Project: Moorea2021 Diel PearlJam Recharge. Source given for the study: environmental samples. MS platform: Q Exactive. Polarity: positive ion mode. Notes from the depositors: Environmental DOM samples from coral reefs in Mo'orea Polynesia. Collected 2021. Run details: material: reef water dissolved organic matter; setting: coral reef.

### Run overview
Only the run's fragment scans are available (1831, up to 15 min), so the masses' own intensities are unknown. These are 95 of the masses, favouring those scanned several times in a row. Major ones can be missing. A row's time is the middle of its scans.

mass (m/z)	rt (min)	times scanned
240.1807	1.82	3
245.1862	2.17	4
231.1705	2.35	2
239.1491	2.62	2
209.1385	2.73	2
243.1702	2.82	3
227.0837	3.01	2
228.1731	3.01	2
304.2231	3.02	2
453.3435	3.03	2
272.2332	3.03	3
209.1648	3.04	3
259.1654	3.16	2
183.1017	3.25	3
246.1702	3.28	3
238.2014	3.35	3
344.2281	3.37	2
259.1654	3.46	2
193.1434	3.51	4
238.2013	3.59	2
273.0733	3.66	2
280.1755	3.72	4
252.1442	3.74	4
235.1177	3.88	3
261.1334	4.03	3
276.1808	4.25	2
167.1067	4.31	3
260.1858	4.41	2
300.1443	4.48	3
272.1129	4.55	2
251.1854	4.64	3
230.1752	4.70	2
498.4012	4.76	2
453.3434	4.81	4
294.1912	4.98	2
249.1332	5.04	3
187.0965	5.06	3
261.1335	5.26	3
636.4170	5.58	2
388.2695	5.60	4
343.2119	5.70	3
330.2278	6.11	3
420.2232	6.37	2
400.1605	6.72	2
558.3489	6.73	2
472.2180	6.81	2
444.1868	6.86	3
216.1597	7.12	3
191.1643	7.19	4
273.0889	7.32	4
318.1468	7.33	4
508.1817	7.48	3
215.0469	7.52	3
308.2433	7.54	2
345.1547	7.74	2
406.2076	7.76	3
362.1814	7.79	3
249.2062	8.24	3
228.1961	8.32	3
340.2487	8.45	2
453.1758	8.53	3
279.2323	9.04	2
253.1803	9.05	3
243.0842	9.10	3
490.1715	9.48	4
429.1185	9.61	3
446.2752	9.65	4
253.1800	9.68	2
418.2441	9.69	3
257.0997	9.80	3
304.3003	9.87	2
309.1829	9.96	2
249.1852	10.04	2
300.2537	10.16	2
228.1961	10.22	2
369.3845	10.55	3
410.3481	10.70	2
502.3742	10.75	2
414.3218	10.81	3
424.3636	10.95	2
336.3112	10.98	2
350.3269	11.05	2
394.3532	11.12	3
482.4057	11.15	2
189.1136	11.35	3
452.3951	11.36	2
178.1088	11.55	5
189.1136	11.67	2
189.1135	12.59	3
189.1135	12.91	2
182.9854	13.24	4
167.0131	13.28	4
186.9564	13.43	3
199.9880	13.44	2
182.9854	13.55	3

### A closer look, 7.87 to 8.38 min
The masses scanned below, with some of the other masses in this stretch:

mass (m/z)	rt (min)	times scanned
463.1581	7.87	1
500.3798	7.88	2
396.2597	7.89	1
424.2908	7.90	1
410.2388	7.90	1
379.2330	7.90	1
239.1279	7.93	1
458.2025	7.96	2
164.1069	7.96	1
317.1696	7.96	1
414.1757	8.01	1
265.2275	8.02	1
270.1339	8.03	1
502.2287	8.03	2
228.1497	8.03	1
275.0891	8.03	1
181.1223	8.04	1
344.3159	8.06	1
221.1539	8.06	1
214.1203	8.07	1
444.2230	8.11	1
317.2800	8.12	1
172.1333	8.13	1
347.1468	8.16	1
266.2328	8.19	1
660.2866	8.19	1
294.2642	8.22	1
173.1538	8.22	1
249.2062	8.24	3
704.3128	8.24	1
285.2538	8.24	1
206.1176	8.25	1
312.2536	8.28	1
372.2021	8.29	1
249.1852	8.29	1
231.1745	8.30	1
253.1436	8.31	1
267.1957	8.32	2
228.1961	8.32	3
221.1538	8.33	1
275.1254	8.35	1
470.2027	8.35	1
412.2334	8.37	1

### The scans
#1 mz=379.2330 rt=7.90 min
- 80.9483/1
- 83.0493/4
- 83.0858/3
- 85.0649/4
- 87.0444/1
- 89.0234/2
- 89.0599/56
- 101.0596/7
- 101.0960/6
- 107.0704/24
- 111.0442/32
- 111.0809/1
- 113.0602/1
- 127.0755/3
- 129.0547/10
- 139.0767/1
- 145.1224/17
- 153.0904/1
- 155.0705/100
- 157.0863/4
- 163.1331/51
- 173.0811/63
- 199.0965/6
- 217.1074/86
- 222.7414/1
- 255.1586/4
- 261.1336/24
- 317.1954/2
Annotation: C18H35O8+; most likely C18H34O8 as [M+H]+. No structure assigned. Estimated probability 1.00.
Possible structures for C18H34O8 [M+H]+ (probability): 0.17 CCCCOCCOCCOC(=O)CCCCC(=O)OCCOCCO (in silico) | 0.04 CCCCOCCOCCOCCOCCOC(=O)CCCCC(=O)O | 0.79 none of these
Peak assignments: m/z 261.1336 C12H21O6+ (C6H14O2 lost) | m/z 217.1074 C10H17O5+ (C8H18O3 lost) | m/z 199.0965 C10H15O4+ | m/z 173.0811 C8H13O4+ | m/z 163.1331 C8H19O3+ | m/z 157.0863 C8H13O3+ | m/z 155.0705 C8H11O3+ | m/z 145.1224 C8H17O2+ | m/z 129.0547 C6H9O3+ | m/z 111.0442 C6H7O2+ | m/z 107.0704 C4H11O3+ | m/z 101.0960 C6H13O+ | m/z 101.0596 C5H9O2+ | m/z 89.0599 C4H9O2+ | m/z 83.0493 C5H7O+

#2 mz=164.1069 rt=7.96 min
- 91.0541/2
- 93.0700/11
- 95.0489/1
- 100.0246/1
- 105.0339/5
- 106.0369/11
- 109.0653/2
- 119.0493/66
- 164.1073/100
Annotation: Composition C10H14NO+; not identified further. Estimated probability 1.00. Class: Benzene and substituted derivatives.
Peak assignments: m/z 164.1073 C10H14NO+ precursor | m/z 119.0493 C8H7O+ (C2H7N lost) | m/z 105.0339 C7H5O+ (C3H9N lost) | m/z 93.0700 C7H9+ (C3H5NO lost)

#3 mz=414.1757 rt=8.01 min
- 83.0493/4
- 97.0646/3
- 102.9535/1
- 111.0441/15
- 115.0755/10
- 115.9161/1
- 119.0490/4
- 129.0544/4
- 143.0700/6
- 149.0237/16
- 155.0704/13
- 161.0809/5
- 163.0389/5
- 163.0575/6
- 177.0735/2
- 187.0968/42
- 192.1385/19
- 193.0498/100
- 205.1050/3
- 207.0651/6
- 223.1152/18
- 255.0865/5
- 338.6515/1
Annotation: C19H28NO9+; most likely C19H24O9 as [M+NH4]+. No structure assigned. Estimated probability 0.78.
Peak assignments: m/z 255.0865 C12H15O6+ (C7H13NO3 lost) | m/z 207.0651 C11H11O4+ | m/z 193.0498 C10H9O4+ | m/z 192.1385 C12H18NO+ | m/z 187.0968 C9H15O4+ | m/z 163.0389 C9H7O3+ | m/z 161.0809 C7H13O4+ | m/z 155.0704 C8H11O3+ | m/z 149.0237 C8H5O3+ | m/z 143.0700 C7H11O3+ | m/z 115.0755 C6H11O2+ | m/z 111.0441 C6H7O2+ | m/z 83.0493 C5H7O+

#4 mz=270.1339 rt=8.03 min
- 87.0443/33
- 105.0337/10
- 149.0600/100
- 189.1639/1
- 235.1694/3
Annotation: C13H20NO5+; most likely C13H16O5 as [M+NH4]+. No structure assigned. Estimated probability 0.99. Class: Benzene and substituted derivatives.
Peak assignments: m/z 149.0600 C9H9O2+ (C4H11NO3 lost) | m/z 105.0337 C7H5O+ (C6H15NO4 lost) | m/z 87.0443 C4H7O2+ (C9H13NO3 lost)

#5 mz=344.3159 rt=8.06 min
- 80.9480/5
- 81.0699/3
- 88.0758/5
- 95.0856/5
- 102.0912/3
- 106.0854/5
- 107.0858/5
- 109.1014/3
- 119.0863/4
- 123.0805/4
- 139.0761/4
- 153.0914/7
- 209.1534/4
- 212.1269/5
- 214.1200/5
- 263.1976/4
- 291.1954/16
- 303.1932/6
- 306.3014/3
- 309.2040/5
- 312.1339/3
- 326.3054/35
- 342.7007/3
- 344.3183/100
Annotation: C20H42NO3+; most likely C20H41NO3 as [M+H]+. No structure assigned. Estimated probability 0.79.
Peak assignments: m/z 344.3183 C20H42NO3+ precursor | m/z 326.3054 C20H40NO2+ (H2O lost) | m/z 153.0914 C9H13O2+ | m/z 139.0761 C8H11O2+ | m/z 123.0805 C8H11O+ | m/z 119.0863 C9H11+ | m/z 109.1014 C8H13+ | m/z 107.0858 C8H11+ | m/z 102.0912 C5H12NO+ | m/z 95.0856 C7H11+ | m/z 88.0758 C4H10NO+ | m/z 81.0699 C6H9+

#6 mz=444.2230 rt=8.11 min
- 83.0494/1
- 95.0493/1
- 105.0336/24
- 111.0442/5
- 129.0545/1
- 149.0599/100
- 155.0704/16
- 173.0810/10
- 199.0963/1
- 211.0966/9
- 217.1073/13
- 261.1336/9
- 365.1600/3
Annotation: C21H34NO9+; most likely C21H30O9 as [M+NH4]+. No structure assigned. Estimated probability 1.00. Class: Benzene and substituted derivatives.
Possible structures for C21H30O9 [M+NH4]+ (probability): 0.13 O=C(CCCCC(=O)OCCOCCOC(=O)c1ccccc1)OCCOCCO (in silico) | 0.08 O=C(O)CCCCC(=O)OCCOCCOCCOCCOC(=O)c1ccccc1 | 0.79 none of these
Peak assignments: m/z 261.1336 C12H21O6+ (C9H13NO3 lost) | m/z 217.1073 C10H17O5+ | m/z 211.0966 C11H15O4+ | m/z 173.0810 C8H13O4+ | m/z 155.0704 C8H11O3+ | m/z 149.0599 C9H9O2+ | m/z 111.0442 C6H7O2+ | m/z 105.0336 C7H5O+

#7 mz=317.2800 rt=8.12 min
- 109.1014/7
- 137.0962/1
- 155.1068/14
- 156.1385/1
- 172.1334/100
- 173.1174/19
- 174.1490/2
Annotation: Tentative formulas, best first: C17H37N2O3+, score 0.87. The first would be C17H36N2O3 as [M+H]+. Assuming C17H37N2O3+: fragments: 173.1174 C9H17O3+, 172.1334 C9H18NO2+, 155.1068 C9H15O2+, 109.1014 C8H13+.

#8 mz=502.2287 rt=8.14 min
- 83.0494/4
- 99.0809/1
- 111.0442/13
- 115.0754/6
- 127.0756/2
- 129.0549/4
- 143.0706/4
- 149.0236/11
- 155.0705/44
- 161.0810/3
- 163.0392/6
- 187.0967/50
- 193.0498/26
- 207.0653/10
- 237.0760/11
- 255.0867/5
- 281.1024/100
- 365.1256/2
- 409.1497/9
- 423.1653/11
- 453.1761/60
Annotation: C23H36NO11+; most likely C23H32O11 as [M+NH4]+. No structure assigned. Estimated probability 0.91. Class: Carboxylic acids and derivatives.
Peak assignments: m/z 453.1761 C22H29O10+ | m/z 423.1653 C21H27O9+ | m/z 409.1497 C20H25O9+ | m/z 281.1024 C14H17O6+ | m/z 255.0867 C12H15O6+ | m/z 237.0760 C12H13O5+ | m/z 207.0653 C11H11O4+ | m/z 193.0498 C10H9O4+ | m/z 187.0967 C9H15O4+ | m/z 163.0392 C9H7O3+ | m/z 155.0705 C8H11O3+ | m/z 149.0236 C8H5O3+ | m/z 143.0706 C7H11O3+ | m/z 129.0549 C6H9O3+ | m/z 115.0754 C6H11O2+ | m/z 111.0442 C6H7O2+ | m/z 83.0494 C5H7O+

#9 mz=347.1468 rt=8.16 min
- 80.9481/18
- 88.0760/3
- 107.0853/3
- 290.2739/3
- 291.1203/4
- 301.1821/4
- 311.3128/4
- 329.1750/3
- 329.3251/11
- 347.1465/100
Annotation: Composition C17H24NaO6+; not identified further. Another ion of the same compound would help confirm this.

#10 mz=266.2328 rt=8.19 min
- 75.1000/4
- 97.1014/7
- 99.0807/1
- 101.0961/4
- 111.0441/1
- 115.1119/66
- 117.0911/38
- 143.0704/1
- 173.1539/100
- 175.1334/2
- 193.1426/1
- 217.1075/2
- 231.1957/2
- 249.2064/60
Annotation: [M+NH4]+ of C13H28O4, probably Tri(propylene glycol) butyl ether, CCCCOCC(C)OCC(C)OCC(C)O. Estimated probability 0.71. Class: Organooxygen compounds.
Possible structures for C13H28O4 [M+NH4]+ (probability): 0.71 Tri(propylene glycol) butyl ether, CCCCOCC(C)OCC(C)OCC(C)O | 0.08 3-[3-(3-butoxypropoxy)propoxy]propan-1-ol, CCCCOCCCOCCCOCCCO | 0.21 none of these
Peak assignments: m/z 249.2064 C13H29O4+ (NH3 lost) | m/z 173.1539 C10H21O2+ from *C(C)COC(C)COCCCC | m/z 117.0911 C6H13O2+ from *CC(C)OCC(C)O | m/z 115.1119 C7H15O+ from *C(C)COCCCC | m/z 101.0961 C6H13O+ | m/z 97.1014 C7H13+

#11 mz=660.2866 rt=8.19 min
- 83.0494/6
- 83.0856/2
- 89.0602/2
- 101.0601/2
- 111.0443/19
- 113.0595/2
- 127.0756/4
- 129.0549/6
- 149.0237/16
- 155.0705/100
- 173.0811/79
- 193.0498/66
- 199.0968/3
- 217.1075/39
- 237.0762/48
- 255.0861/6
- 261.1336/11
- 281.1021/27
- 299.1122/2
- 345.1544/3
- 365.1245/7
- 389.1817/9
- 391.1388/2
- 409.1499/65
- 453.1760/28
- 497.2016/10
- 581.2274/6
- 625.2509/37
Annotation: Tentative formulas, best first: C30H46NO15+, score 0.78. The first would be C30H42O15 as [M+NH4]+. Assuming C30H46NO15+: fragments: 625.2509 C30H41O14+, 497.2016 C24H33O11+, 453.1760 C22H29O10+, 409.1499 C20H25O9+, 389.1817 C18H29O9+, 365.1245 C18H21O8+, 281.1021 C14H17O6+, 261.1336 C12H21O6+, 255.0861 C12H15O6+, 237.0762 C12H13O5+, 217.1075 C10H17O5+, 193.0498 C10H9O4+, 173.0811 C8H13O4+, 155.0705 C8H11O3+, 149.0237 C8H5O3+, 129.0549 C6H9O3+, 127.0756 C7H11O2+, 111.0443 C6H7O2+, 83.0494 C5H7O+. Neutral losses: H2O + NH3 to 625.2509.

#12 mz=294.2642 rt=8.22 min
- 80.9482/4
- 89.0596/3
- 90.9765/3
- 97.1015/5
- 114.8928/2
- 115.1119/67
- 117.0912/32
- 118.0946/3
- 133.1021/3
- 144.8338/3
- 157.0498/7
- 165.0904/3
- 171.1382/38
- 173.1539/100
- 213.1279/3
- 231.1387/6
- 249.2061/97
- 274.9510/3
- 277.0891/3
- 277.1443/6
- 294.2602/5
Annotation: C15H36NO4+; most likely C15H32O4 as [M+NH4]+. No structure assigned. Estimated probability 0.89.
Possible structures for C15H32O4 [M+NH4]+ (probability): 0.11 1-[2-[2-(2-ethoxypropoxy)propoxy]propoxy]butane, CCCCOCC(C)OCC(C)OCC(C)OCC | 0.89 none of these
Peak assignments: m/z 249.2061 C13H29O4+ (C2H7N lost) | m/z 117.0912 C6H13O2+ | m/z 115.1119 C7H15O+ | m/z 97.1015 C7H13+

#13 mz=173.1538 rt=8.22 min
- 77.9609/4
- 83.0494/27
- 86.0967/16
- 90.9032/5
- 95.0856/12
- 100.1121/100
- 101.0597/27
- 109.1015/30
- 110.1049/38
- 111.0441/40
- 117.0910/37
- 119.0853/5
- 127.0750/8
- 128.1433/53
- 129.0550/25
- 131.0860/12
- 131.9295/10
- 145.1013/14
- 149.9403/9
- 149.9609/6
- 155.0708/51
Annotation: Neutral losses: C4H8 to 117.0910. Fragments with one fitting formula: 128.1433 C8H18N+, 100.1121 C6H14N+.

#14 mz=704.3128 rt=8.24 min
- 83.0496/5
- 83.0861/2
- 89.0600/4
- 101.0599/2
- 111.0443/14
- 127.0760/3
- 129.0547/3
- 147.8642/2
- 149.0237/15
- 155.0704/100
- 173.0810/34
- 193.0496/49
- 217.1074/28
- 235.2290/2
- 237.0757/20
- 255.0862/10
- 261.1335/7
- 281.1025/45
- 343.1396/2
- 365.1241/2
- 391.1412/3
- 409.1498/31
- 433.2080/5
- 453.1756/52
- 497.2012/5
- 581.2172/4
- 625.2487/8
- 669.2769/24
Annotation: C32H50NO16+; most likely C32H46O16 as [M+NH4]+. No structure assigned. Estimated probability 0.94.
Peak assignments: m/z 669.2769 C32H45O15+ (H2O + NH3 lost) | m/z 625.2487 C30H41O14+ | m/z 497.2012 C24H33O11+ | m/z 453.1756 C22H29O10+ | m/z 433.2080 C20H33O10+ | m/z 409.1498 C20H25O9+ | m/z 281.1025 C14H17O6+ | m/z 261.1335 C12H21O6+ | m/z 255.0862 C12H15O6+ | m/z 237.0757 C12H13O5+ | m/z 217.1074 C10H17O5+ | m/z 193.0496 C10H9O4+ | m/z 173.0810 C8H13O4+ | m/z 155.0704 C8H11O3+ | m/z 149.0237 C8H5O3+ | m/z 111.0443 C6H7O2+ | m/z 83.0496 C5H7O+

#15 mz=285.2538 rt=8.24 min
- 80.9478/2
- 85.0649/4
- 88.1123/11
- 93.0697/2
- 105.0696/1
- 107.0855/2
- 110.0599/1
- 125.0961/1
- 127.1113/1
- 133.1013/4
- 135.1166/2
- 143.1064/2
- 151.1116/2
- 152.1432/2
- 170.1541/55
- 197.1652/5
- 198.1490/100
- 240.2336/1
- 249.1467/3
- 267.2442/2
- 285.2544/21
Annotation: Tentatively N,N'-dipentylhexanediamide, CCCCCNC(=O)CCCCC(=O)NCCCCC (C16H32N2O2, [M+H]+). Estimated probability 0.59. Class: Fatty Acyls.
Possible structures for C16H32N2O2 [M+H]+ (probability): 0.59 N,N'-dipentylhexanediamide, CCCCCNC(=O)CCCCC(=O)NCCCCC | 0.06 N,N'-bis(3-methylbutyl)hexanediamide, CC(C)CCNC(=O)CCCCC(=O)NCCC(C)C | 0.35 none of these
Peak assignments: m/z 285.2544 C16H33N2O2+ precursor | m/z 198.1490 C11H20NO2+ (C5H13N lost) | m/z 197.1652 C11H21N2O+ (C5H12O lost) | m/z 170.1541 C10H20NO+ (C6H13NO lost) | m/z 88.1123 C5H14N+ (C11H19NO2 lost)

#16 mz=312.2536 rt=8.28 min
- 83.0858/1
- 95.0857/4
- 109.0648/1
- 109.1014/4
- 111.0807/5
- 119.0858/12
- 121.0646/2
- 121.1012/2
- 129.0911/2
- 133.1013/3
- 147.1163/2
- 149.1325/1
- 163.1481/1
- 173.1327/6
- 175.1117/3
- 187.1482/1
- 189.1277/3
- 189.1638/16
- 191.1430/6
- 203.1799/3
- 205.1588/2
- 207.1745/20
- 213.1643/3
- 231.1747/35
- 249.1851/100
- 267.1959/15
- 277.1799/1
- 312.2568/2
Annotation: C18H34NO3+; most likely C18H30O3 as [M+NH4]+. No structure assigned. Estimated probability 0.87.
Peak assignments: m/z 312.2568 C18H34NO3+ precursor | m/z 267.1959 C16H27O3+ (C2H7N lost) | m/z 249.1851 C16H25O2+ | m/z 231.1747 C16H23O+ | m/z 207.1745 C14H23O+ (C4H11NO2 lost) | m/z 119.0858 C9H11+ | m/z 111.0807 C7H11O+

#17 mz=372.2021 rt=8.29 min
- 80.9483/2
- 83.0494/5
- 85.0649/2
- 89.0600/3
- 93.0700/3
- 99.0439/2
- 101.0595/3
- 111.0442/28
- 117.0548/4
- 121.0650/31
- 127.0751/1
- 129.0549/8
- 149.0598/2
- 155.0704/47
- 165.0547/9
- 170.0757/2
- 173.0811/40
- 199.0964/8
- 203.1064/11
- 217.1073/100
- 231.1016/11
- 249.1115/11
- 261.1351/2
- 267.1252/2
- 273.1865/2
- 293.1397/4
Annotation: C18H30NO7+; most likely C18H26O7 as [M+NH4]+. No structure assigned. Estimated probability 1.00. Class: Phenol ethers.
Possible structures for C18H26O7 [M+NH4]+ (probability): 0.17 O=C(CCCCC(=O)OCCOc1ccccc1)OCCOCCO (in silico) | 0.83 none of these
Peak assignments: m/z 293.1397 C16H21O5+ | m/z 217.1073 C10H17O5+ (C8H13NO2 lost) | m/z 203.1064 C13H15O2+ | m/z 199.0964 C10H15O4+ (C8H15NO3 lost) | m/z 173.0811 C8H13O4+ (C10H17NO3 lost) | m/z 165.0547 C9H9O3+ | m/z 155.0704 C8H11O3+ | m/z 129.0549 C6H9O3+ | m/z 121.0650 C8H9O+ | m/z 111.0442 C6H7O2+ | m/z 83.0494 C5H7O+

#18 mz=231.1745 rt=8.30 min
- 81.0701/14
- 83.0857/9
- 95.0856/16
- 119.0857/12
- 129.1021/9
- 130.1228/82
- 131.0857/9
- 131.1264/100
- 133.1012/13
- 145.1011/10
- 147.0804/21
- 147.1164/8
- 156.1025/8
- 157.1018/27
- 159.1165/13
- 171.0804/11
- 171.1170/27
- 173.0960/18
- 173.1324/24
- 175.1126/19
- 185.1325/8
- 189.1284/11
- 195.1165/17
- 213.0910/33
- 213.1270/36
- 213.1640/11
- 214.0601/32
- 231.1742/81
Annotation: Composition C16H23O+; not identified further.

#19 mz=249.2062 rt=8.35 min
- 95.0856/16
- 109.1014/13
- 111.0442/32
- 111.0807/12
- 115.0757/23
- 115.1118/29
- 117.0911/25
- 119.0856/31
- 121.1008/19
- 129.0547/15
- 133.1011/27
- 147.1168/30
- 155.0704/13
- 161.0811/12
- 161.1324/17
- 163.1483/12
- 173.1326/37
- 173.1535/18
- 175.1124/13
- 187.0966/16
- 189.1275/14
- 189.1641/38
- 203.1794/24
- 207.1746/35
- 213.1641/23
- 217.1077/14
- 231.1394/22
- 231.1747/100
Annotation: Elutes with scan 10, and together they fit one molecule, C13H28O4, as [M+NH4]+ there and [M+H]+ here. So this ion is probably C13H29O4+.

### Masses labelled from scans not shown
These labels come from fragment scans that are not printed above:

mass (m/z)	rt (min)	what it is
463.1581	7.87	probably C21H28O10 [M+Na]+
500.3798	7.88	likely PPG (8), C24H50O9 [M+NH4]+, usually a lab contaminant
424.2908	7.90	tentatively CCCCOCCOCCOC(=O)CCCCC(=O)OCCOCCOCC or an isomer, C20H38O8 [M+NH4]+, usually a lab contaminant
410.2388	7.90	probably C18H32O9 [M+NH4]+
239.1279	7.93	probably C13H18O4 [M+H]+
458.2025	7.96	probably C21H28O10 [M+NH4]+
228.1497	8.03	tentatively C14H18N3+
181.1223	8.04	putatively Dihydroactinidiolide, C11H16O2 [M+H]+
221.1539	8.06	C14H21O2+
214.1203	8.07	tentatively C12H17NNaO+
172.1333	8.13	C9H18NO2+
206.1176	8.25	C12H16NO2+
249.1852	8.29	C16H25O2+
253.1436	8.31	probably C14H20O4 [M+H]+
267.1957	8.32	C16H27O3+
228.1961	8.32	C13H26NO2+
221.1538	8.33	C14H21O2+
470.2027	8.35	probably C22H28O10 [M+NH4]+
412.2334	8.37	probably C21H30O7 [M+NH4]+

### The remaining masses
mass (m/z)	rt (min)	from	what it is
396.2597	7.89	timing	probably [M+NH4]+ of the molecule that gives 379.2330 (C18H34O8)
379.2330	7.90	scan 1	probably C18H34O8 [M+H]+
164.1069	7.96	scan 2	C10H14NO+
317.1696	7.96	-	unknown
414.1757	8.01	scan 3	probably C19H24O9 [M+NH4]+
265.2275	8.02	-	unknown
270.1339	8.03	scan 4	probably C13H16O5 [M+NH4]+
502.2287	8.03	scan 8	probably C23H32O11 [M+NH4]+
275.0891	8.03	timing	probably [M+Na]+ of the molecule that gives 270.1339 (C13H16O5)
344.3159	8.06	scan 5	probably C20H41NO3 [M+H]+
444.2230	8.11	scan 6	probably C21H30O9 [M+NH4]+
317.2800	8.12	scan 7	unknown
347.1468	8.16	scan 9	probably C17H24NaO6+
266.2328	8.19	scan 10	likely Tri(propylene glycol) butyl ether, C13H28O4 [M+NH4]+, usually a lab contaminant
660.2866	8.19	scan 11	unknown
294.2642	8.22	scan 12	probably C15H32O4 [M+NH4]+
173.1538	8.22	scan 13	unknown
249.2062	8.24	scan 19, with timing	probably [M+H]+ of the molecule that gives 266.2328 (likely Tri(propylene glycol) butyl ether), usually a lab contaminant
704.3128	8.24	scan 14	probably C32H46O16 [M+NH4]+
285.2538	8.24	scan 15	tentatively N,N'-dipentylhexanediamide, C16H32N2O2 [M+H]+, usually a lab contaminant
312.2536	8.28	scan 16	probably C18H30O3 [M+NH4]+
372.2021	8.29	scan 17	probably C18H26O7 [M+NH4]+
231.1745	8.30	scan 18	probably C16H23O+
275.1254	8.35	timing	probably [M+Na]+ of the molecule that gives 253.1436 (C14H20O4)

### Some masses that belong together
- At 7.90 min, 2 masses probably come from one molecule, C18H34O8: 379.2330 [M+H]+ and 396.2597 [M+NH4]+.
- At 8.03 min, 2 masses probably come from one molecule, C13H16O5: 270.1339 [M+NH4]+ and 275.0891 [M+Na]+.
- At 8.19 min, 2 masses probably come from one molecule, likely Tri(propylene glycol) butyl ether (C13H28O4), usually a lab contaminant: 266.2328 [M+NH4]+ and 249.2062 [M+H]+.
- At 8.31 min, 2 masses probably come from one molecule, C14H20O4: 253.1436 [M+H]+ and 275.1254 [M+Na]+.